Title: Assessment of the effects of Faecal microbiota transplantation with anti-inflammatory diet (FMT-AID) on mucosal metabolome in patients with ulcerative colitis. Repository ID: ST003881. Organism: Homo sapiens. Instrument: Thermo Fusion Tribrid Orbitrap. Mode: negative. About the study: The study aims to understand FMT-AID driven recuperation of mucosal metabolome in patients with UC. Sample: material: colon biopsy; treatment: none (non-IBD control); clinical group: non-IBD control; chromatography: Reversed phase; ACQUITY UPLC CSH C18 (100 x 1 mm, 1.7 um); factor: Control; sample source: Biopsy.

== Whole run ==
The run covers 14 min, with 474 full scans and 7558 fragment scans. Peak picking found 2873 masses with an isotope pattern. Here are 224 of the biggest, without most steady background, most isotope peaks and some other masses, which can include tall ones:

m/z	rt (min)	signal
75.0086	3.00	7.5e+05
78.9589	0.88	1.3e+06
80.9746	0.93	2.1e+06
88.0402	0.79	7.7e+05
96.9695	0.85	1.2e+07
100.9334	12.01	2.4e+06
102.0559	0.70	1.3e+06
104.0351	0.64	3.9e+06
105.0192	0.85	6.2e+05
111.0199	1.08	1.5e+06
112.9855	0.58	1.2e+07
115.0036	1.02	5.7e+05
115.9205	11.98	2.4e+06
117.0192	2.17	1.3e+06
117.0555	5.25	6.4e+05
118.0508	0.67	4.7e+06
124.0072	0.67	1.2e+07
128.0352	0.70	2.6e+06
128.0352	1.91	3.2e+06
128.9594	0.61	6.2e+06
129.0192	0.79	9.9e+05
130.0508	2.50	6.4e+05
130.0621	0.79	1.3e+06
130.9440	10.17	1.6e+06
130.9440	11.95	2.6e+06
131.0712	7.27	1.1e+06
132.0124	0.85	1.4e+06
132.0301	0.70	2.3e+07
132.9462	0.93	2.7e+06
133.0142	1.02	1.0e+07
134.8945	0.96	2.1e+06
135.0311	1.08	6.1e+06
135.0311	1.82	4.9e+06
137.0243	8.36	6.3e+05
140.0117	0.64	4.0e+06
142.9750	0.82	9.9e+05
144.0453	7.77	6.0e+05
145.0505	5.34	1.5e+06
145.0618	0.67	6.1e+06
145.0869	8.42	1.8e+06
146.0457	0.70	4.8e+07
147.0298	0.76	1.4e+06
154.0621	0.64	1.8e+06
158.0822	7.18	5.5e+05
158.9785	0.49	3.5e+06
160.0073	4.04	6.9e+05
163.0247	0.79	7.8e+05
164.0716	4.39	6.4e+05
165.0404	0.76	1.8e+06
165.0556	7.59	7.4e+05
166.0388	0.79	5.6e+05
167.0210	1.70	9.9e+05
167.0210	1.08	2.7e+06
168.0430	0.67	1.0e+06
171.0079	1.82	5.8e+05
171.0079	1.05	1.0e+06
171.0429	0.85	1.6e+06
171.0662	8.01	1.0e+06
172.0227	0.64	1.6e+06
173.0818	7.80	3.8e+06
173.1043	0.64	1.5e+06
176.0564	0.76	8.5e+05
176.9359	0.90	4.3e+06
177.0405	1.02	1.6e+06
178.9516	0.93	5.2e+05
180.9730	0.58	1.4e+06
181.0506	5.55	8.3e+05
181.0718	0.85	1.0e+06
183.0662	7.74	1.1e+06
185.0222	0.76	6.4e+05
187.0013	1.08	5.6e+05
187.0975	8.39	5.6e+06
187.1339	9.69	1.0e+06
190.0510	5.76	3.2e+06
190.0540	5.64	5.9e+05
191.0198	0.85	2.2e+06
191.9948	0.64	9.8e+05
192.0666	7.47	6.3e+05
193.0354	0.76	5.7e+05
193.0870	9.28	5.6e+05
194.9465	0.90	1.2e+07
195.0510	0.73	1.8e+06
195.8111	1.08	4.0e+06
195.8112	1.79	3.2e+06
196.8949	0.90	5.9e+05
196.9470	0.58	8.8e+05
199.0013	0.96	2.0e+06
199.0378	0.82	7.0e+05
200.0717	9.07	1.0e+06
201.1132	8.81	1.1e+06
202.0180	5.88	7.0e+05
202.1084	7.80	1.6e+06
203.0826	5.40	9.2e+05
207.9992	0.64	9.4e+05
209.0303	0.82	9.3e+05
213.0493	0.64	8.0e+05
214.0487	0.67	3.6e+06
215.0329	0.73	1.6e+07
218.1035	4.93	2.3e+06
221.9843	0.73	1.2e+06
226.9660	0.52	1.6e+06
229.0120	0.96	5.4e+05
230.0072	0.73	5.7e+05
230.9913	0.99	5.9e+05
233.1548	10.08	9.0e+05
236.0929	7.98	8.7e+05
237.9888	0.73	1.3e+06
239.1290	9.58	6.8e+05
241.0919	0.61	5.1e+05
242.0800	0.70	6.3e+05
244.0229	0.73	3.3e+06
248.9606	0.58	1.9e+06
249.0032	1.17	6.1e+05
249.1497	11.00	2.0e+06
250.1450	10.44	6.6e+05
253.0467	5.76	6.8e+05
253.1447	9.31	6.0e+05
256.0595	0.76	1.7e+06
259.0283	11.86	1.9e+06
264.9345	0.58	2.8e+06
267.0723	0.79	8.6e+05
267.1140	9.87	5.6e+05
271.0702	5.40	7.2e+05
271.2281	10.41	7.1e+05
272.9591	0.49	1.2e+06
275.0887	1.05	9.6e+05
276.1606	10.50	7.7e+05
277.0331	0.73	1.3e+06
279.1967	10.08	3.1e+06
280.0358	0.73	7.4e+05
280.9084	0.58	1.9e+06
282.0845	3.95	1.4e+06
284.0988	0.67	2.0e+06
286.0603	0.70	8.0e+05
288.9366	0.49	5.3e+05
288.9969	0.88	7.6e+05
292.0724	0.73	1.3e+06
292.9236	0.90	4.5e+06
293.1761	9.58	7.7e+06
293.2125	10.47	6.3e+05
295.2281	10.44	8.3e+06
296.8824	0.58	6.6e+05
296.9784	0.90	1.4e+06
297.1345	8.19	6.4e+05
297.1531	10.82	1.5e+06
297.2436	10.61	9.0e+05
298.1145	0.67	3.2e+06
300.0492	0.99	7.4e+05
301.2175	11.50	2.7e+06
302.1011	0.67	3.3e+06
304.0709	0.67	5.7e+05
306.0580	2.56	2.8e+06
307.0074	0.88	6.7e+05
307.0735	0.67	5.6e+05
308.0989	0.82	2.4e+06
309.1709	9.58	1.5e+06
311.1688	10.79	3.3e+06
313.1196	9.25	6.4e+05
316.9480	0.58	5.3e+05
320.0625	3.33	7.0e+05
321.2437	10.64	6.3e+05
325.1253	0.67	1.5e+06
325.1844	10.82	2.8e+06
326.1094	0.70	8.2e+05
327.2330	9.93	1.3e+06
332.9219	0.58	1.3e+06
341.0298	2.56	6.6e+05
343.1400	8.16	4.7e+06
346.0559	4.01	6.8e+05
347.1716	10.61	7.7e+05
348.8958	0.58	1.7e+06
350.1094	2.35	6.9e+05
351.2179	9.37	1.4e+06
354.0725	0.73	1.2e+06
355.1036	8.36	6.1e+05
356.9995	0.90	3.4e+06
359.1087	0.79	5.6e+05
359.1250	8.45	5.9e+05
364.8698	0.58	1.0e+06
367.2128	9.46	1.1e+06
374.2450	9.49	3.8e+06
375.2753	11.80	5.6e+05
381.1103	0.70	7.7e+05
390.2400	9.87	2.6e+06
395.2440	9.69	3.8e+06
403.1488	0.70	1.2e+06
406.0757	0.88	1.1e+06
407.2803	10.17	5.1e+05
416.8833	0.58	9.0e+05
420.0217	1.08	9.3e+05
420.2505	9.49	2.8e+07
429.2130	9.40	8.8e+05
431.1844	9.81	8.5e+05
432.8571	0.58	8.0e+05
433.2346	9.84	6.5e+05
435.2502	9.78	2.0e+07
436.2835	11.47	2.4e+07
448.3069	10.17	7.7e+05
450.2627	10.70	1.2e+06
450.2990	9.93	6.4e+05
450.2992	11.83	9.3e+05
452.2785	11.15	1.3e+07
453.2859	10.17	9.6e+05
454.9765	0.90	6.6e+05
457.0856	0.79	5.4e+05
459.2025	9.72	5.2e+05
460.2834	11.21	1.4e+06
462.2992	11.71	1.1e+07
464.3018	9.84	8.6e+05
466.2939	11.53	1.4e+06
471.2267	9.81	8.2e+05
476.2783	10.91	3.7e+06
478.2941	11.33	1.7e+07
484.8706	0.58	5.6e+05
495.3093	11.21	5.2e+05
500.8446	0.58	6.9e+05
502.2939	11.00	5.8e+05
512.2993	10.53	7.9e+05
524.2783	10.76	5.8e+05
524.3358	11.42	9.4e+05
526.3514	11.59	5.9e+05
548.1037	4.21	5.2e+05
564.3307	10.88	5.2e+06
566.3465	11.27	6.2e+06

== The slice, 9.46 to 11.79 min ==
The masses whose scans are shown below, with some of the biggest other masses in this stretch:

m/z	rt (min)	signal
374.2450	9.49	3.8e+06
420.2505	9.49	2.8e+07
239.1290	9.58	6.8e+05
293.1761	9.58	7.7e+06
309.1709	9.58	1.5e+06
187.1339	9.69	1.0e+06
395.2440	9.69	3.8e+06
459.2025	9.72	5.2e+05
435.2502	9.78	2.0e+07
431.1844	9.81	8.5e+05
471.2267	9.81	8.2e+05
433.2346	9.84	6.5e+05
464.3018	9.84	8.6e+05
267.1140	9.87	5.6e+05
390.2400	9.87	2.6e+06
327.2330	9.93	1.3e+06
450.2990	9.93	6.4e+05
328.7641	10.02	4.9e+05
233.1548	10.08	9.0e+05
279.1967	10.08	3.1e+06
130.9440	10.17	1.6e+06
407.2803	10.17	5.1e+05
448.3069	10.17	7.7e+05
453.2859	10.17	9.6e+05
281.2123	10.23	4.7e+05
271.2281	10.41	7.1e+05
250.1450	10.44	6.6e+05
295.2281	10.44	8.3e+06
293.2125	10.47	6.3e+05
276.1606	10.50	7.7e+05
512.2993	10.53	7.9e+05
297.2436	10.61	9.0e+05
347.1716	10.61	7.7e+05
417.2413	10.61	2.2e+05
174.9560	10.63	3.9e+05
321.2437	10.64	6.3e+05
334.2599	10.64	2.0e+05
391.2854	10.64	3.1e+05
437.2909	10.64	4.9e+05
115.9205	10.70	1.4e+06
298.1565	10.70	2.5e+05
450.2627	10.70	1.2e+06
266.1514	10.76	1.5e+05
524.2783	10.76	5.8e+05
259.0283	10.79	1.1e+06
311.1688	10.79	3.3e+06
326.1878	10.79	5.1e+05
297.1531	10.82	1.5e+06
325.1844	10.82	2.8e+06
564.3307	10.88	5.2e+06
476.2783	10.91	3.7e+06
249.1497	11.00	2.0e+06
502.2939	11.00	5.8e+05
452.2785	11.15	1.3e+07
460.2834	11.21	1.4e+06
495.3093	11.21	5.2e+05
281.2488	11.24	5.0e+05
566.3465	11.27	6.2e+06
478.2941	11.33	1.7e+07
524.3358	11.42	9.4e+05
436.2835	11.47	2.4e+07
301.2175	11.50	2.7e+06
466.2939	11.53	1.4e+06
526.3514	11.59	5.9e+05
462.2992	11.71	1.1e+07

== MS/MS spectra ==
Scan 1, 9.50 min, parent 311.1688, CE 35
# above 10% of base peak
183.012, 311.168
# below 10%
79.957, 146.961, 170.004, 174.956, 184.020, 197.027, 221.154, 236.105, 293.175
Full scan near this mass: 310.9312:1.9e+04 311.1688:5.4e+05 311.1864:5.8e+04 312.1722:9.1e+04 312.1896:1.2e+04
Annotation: C17H27O3S-; most likely C17H28O3S as [M-H]-. No structure assigned. Class: Benzene and substituted derivatives.
Possible structures for C17H28O3S [M-H]- (probability): 4-undecan-3-ylbenzenesulfonic acid, CCCCCCCCC(CC)c1ccc(S(=O)(=O)O)cc1 0.13; 4-undecan-6-ylbenzenesulfonic acid, CCCCCC(CCCCC)c1ccc(S(=O)(=O)O)cc1 0.11; C11-LAS, CCCCCCC(CCCC)c1ccc(S(=O)(=O)O)cc1 0.07; 4-undecan-2-ylbenzenesulfonic acid, CCCCCCCCCC(C)c1ccc(S(=O)(=O)O)cc1 0.07; not listed 0.62
Annotated peaks: 311.168 C17H27O3S- precursor; 197.027 C9H9O3S-; 184.020 C8H8O3S-•; 183.012 C8H7O3S-

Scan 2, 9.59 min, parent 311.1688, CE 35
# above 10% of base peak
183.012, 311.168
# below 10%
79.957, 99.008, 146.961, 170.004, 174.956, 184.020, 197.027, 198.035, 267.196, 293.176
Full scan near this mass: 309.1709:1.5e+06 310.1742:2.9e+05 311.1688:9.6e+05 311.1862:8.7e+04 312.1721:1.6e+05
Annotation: C17H27O3S-; most likely C17H28O3S as [M-H]-. No structure assigned.
Possible structures for C17H28O3S [M-H]- (probability): 4-undecan-3-ylbenzenesulfonic acid, CCCCCCCCC(CC)c1ccc(S(=O)(=O)O)cc1 0.13; 4-undecan-6-ylbenzenesulfonic acid, CCCCCC(CCCCC)c1ccc(S(=O)(=O)O)cc1 0.11; C11-LAS, CCCCCCC(CCCC)c1ccc(S(=O)(=O)O)cc1 0.07; 4-undecan-2-ylbenzenesulfonic acid, CCCCCCCCCC(C)c1ccc(S(=O)(=O)O)cc1 0.07; not listed 0.62
Annotated peaks: 311.168 C17H27O3S- precursor; 267.196 C16H27O3-; 197.027 C9H9O3S-; 184.020 C8H8O3S-•; 183.012 C8H7O3S-

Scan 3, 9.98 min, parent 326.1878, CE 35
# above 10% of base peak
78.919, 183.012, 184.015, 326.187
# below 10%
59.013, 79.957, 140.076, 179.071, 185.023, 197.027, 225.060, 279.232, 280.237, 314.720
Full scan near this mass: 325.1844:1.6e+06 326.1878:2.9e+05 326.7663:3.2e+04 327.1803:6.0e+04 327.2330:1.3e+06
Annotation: Ion formula C18H29O3S-; adduct and structure open. What was isolated is the M+1 isotope of that ion.

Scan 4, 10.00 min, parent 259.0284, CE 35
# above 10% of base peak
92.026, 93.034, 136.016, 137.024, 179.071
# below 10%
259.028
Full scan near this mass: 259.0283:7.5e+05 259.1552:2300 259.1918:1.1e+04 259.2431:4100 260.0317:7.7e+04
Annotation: Likely propyl 4-hydroxybenzoate sulfate, CCCOC(=O)c1ccc(OS(=O)(=O)O)cc1 (C10H12O6S, [M-H]-).
Possible structures for C10H12O6S [M-H]- (probability): propyl 4-hydroxybenzoate sulfate, CCCOC(=O)c1ccc(OS(=O)(=O)O)cc1 0.76; not listed 0.24
Annotated peaks: 259.028 C10H11O6S- precursor; 179.071 C10H11O3- from *Oc1ccc(C(=O)OCCC)cc1; 137.024 C7H5O3-; 136.016 C7H4O3-•; 93.034 C6H5O-; 92.026 C6H4O-•

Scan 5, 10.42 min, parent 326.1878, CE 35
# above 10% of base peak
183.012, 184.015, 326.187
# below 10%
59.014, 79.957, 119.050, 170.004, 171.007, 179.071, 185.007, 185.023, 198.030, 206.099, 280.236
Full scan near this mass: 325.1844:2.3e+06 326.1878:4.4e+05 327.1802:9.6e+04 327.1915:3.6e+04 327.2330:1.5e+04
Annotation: Tentatively 4-dodecan-6-ylbenzenesulfonic acid, CCCCCCC(CCCCC)c1ccc(S(=O)(=O)O)cc1 or a related isomer (C18H30O3S, [M-H]-). What was isolated is the M+1 isotope of that ion.

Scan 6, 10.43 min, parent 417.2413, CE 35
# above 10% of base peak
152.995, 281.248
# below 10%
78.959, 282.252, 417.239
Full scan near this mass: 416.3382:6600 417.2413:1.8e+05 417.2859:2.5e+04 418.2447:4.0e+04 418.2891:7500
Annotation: Tentatively CPA(18:1(9Z)/0:0), CCCCCCCCC=CCCCCCCCC(=O)OCC1COP(=O)(O)O1 or a related isomer (C21H39O6P, [M-H]-). Class: Glycerophospholipids.
Annotated peaks: 417.239 C21H38O6P- precursor; 281.248 C18H33O2-; 152.995 C3H6O5P-

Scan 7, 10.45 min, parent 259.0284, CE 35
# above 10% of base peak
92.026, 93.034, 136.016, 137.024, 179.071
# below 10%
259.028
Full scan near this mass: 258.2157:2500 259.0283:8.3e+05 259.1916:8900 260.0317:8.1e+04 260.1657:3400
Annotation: Likely propyl 4-hydroxybenzoate sulfate, CCCOC(=O)c1ccc(OS(=O)(=O)O)cc1 (C10H12O6S, [M-H]-).
Possible structures for C10H12O6S [M-H]- (probability): propyl 4-hydroxybenzoate sulfate, CCCOC(=O)c1ccc(OS(=O)(=O)O)cc1 0.76; not listed 0.24
Annotated peaks: 259.028 C10H11O6S- precursor; 179.071 C10H11O3- from *Oc1ccc(C(=O)OCCC)cc1; 137.024 C7H5O3-; 136.016 C7H4O3-•; 93.034 C6H5O-; 92.026 C6H4O-•

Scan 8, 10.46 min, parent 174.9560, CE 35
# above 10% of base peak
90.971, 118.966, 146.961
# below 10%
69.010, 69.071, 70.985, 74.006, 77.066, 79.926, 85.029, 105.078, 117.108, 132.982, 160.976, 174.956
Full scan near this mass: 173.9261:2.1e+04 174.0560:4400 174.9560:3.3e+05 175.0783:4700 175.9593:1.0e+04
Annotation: Likely calcium adduct ion: CaC3H3O6-.

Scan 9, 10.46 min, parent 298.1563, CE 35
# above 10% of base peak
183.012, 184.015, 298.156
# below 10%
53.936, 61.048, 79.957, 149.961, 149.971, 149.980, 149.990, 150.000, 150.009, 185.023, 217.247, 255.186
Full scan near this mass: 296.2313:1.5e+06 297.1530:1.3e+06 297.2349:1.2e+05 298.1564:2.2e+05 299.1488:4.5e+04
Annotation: C16H25O3S-; most likely C16H26O3S as [M-H]-. No structure assigned. What was isolated is the M+1 isotope of that ion.

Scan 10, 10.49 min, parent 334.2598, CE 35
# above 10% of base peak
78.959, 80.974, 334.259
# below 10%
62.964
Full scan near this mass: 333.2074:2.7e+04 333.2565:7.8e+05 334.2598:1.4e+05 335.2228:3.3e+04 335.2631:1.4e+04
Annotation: C18H38O3P-; most likely C18H39O3P as [M-H]-. No structure assigned. What was isolated is the M+1 isotope of that ion.

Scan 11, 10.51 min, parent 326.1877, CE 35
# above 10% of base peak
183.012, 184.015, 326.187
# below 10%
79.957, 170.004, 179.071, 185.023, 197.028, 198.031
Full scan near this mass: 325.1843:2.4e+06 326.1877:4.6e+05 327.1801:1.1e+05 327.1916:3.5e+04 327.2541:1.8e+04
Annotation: Tentatively 4-dodecan-6-ylbenzenesulfonic acid, CCCCCCC(CCCCC)c1ccc(S(=O)(=O)O)cc1 or a related isomer (C18H30O3S, [M-H]-). What was isolated is the M+1 isotope of that ion.

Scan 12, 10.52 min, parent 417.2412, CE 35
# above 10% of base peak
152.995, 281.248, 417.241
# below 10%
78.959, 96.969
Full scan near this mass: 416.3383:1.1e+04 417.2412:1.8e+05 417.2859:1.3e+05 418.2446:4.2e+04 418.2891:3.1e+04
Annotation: Tentatively CPA(18:1(9Z)/0:0), CCCCCCCCC=CCCCCCCCC(=O)OCC1COP(=O)(O)O1 or a related isomer (C21H39O6P, [M-H]-). Class: Glycerophospholipids.
Annotated peaks: 417.241 C21H38O6P- precursor; 281.248 C18H33O2-; 152.995 C3H6O5P-; 78.959 O3P-

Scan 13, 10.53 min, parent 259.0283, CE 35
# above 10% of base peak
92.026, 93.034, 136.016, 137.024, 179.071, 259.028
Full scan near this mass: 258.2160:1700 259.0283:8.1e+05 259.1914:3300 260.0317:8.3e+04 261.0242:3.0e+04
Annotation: Likely propyl 4-hydroxybenzoate sulfate, CCCOC(=O)c1ccc(OS(=O)(=O)O)cc1 (C10H12O6S, [M-H]-).
Possible structures for C10H12O6S [M-H]- (probability): propyl 4-hydroxybenzoate sulfate, CCCOC(=O)c1ccc(OS(=O)(=O)O)cc1 0.76; not listed 0.24
Annotated peaks: 259.028 C10H11O6S- precursor; 179.071 C10H11O3- from *Oc1ccc(C(=O)OCCC)cc1; 137.024 C7H5O3-; 136.016 C7H4O3-•; 93.034 C6H5O-; 92.026 C6H4O-•

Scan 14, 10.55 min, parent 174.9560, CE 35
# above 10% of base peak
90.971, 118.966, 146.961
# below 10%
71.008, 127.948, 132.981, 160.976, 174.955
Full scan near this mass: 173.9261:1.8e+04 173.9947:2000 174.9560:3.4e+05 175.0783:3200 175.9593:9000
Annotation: Likely calcium adduct ion: CaC3H3O6-.

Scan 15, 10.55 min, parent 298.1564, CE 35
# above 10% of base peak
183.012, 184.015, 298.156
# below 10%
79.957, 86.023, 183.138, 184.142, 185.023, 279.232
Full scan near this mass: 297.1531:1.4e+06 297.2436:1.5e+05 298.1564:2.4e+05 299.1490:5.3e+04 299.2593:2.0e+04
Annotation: C16H25O3S-; most likely C16H26O3S as [M-H]-. No structure assigned. What was isolated is the M+1 isotope of that ion.

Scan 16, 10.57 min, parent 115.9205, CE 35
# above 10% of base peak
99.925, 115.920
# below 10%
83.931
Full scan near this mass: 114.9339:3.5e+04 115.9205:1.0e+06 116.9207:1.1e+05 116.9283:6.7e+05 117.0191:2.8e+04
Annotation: Reads as inorganic or metal-containing ion. This scan alone may not settle the call.

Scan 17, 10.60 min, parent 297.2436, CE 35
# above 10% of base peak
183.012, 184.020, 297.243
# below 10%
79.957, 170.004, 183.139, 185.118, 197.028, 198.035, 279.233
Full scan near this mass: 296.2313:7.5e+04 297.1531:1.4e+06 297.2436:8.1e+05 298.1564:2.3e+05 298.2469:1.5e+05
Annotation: C18H33O3-; most likely C18H34O3 as [M-H]-. No structure assigned. The spectrum may be mixed.

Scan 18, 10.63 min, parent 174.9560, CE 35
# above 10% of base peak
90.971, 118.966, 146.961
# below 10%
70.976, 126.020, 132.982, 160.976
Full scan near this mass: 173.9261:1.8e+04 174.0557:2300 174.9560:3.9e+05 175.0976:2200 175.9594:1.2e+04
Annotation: Likely calcium adduct ion: CaC3H3O6-.

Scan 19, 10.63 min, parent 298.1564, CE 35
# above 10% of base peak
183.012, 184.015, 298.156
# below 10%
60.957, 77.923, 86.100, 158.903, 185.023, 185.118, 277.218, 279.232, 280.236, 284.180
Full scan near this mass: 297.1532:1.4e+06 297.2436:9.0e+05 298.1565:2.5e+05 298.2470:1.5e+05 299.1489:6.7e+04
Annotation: C16H25O3S-; most likely C16H26O3S as [M-H]-. No structure assigned. What was isolated is the M+1 isotope of that ion.

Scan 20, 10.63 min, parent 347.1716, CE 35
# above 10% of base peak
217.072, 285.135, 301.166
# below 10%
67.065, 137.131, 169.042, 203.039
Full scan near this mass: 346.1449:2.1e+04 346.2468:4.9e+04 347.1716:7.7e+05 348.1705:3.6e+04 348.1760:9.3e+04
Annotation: Tentative composition C16H27O8-. This scan alone may not settle the call.
Annotated peaks: 301.166 C15H25O6-; 217.072 C9H13O6-

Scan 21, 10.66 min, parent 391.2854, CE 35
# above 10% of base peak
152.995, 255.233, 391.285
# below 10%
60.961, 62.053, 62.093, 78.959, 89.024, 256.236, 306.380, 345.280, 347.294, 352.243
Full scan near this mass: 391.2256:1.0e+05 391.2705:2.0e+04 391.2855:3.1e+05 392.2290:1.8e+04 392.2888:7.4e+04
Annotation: Ion formula C24H39O4-; adduct and structure open.
Annotated peaks: 391.285 C24H39O4- precursor; 347.294 C23H39O2-; 345.280 C23H37O2-; 255.233 C16H31O2-; 89.024 C3H5O3-

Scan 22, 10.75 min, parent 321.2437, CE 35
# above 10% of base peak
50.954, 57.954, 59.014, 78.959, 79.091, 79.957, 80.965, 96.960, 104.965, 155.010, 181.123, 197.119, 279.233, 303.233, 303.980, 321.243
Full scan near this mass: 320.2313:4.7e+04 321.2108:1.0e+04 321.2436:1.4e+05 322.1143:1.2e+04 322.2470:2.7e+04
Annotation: Ion formula C20H33O3-; adduct and structure open.

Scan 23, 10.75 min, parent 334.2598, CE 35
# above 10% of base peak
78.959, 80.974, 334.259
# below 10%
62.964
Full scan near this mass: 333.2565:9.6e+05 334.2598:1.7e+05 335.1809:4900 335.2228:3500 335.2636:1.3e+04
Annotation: C18H38O3P-; most likely C18H39O3P as [M-H]-. No structure assigned. What was isolated is the M+1 isotope of that ion.

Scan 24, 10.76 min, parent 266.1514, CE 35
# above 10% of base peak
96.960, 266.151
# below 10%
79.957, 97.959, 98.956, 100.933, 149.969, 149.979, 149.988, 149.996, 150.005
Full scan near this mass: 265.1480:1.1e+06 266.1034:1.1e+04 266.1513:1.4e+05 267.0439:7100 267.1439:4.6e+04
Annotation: [M-H]- of C12H26O4S; probably Dodecyl sulfate, CCCCCCCCCCCCOS(=O)(=O)O or a near isomer. What was isolated is the M+1 isotope of that ion.

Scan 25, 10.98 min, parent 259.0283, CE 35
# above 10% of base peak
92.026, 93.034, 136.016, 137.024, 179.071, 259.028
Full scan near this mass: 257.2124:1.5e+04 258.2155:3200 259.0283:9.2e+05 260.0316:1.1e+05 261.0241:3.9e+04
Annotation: Likely propyl 4-hydroxybenzoate sulfate, CCCOC(=O)c1ccc(OS(=O)(=O)O)cc1 (C10H12O6S, [M-H]-).
Possible structures for C10H12O6S [M-H]- (probability): propyl 4-hydroxybenzoate sulfate, CCCOC(=O)c1ccc(OS(=O)(=O)O)cc1 0.76; not listed 0.24
Annotated peaks: 259.028 C10H11O6S- precursor; 179.071 C10H11O3- from *Oc1ccc(C(=O)OCCC)cc1; 137.024 C7H5O3-; 136.016 C7H4O3-•; 93.034 C6H5O-; 92.026 C6H4O-•

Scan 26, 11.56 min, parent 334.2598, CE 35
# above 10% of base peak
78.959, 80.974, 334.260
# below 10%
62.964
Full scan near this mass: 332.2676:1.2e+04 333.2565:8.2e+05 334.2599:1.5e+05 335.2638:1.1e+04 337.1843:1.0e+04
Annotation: C18H38O3P-; most likely C18H39O3P as [M-H]-. No structure assigned. What was isolated is the M+1 isotope of that ion.

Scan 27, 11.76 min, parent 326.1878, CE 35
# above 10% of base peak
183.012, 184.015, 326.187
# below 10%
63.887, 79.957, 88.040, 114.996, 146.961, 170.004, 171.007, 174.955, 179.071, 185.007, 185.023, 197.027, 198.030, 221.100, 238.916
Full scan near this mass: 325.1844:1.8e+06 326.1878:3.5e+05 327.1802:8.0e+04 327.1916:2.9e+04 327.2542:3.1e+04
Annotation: Tentatively 4-dodecan-6-ylbenzenesulfonic acid, CCCCCCC(CCCCC)c1ccc(S(=O)(=O)O)cc1 or a related isomer (C18H30O3S, [M-H]-). What was isolated is the M+1 isotope of that ion.

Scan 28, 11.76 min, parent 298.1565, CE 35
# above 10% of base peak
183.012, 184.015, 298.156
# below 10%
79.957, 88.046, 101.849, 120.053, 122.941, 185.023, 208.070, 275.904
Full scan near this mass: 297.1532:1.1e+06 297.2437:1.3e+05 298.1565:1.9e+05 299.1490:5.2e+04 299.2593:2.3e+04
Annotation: C16H25O3S-; most likely C16H26O3S as [M-H]-. No structure assigned. What was isolated is the M+1 isotope of that ion.

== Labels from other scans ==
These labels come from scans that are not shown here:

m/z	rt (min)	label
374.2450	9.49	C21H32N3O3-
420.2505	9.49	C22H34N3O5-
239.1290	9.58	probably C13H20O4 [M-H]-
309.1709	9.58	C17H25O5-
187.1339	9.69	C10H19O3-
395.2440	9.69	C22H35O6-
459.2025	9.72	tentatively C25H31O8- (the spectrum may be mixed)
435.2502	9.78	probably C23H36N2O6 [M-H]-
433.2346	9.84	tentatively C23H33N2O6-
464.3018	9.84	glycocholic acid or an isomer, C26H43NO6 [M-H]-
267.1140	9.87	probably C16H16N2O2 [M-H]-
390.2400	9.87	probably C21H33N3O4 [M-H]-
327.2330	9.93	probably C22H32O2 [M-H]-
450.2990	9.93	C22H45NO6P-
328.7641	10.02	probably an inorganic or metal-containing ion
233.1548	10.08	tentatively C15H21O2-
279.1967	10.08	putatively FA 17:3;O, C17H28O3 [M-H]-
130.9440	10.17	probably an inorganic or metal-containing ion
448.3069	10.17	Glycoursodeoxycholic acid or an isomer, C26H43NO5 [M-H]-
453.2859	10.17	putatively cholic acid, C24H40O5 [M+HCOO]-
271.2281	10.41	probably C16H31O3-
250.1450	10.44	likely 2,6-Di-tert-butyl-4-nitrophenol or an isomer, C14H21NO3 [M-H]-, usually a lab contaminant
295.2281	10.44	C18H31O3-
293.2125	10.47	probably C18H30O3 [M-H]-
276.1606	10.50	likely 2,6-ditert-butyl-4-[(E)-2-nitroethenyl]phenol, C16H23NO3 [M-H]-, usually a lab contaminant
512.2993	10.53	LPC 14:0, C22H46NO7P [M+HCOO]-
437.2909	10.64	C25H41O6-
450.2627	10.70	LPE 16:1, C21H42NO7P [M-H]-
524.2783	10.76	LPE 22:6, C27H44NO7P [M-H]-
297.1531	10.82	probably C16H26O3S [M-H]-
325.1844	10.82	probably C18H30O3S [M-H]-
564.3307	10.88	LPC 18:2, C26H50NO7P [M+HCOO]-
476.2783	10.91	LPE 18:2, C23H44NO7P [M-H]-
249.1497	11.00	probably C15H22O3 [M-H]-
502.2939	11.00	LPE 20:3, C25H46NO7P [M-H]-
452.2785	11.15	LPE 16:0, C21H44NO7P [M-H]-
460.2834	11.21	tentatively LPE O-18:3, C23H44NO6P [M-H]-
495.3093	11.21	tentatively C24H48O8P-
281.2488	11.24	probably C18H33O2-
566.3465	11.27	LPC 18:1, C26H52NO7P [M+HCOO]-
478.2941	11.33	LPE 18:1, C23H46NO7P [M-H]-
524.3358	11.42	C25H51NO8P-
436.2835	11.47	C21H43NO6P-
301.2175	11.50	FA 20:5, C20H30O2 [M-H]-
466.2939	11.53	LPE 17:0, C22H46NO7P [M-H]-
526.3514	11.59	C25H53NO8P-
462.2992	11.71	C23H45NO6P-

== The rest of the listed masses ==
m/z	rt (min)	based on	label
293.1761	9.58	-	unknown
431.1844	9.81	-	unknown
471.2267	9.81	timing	probably [M+Cl]- of the molecule that gives 435.2502 (C23H36N2O6)
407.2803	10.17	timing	probably [M-H]- of the molecule that gives 453.2859 (putatively cholic acid)
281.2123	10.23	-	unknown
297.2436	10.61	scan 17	probably C18H34O3 [M-H]- (the spectrum may be mixed)
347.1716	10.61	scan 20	tentatively C16H27O8-
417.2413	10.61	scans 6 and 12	tentatively CPA(18:1(9Z)/0:0) or an isomer, C21H39O6P [M-H]-
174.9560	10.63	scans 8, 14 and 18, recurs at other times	probably a calcium adduct ion (perhaps background, or a peak's tail)
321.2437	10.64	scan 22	probably C20H33O3-
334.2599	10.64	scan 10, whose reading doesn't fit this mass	unknown
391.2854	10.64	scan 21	C24H39O4-
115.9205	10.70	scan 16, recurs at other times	probably an inorganic or metal-containing ion (perhaps background, or a peak's tail)
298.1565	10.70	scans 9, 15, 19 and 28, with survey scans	probably an isotope peak of 297.1531
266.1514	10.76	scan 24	perhaps an isotope peak of C12H25O4S-
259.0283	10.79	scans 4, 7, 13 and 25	likely propyl 4-hydroxybenzoate sulfate, C10H12O6S [M-H]-
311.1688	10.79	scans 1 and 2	probably C17H28O3S [M-H]-
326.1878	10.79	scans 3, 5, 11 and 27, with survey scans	probably an isotope peak of 325.1844

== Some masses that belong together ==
- At 9.78 min, 2 masses probably come from one molecule, C23H36N2O6: 435.2502 [M-H]- and 471.2267 [M+Cl]-.
- At 10.17 min, 2 masses probably come from one molecule, putatively cholic acid (C24H40O5): 453.2859 [M+HCOO]- and 407.2803 [M-H]-.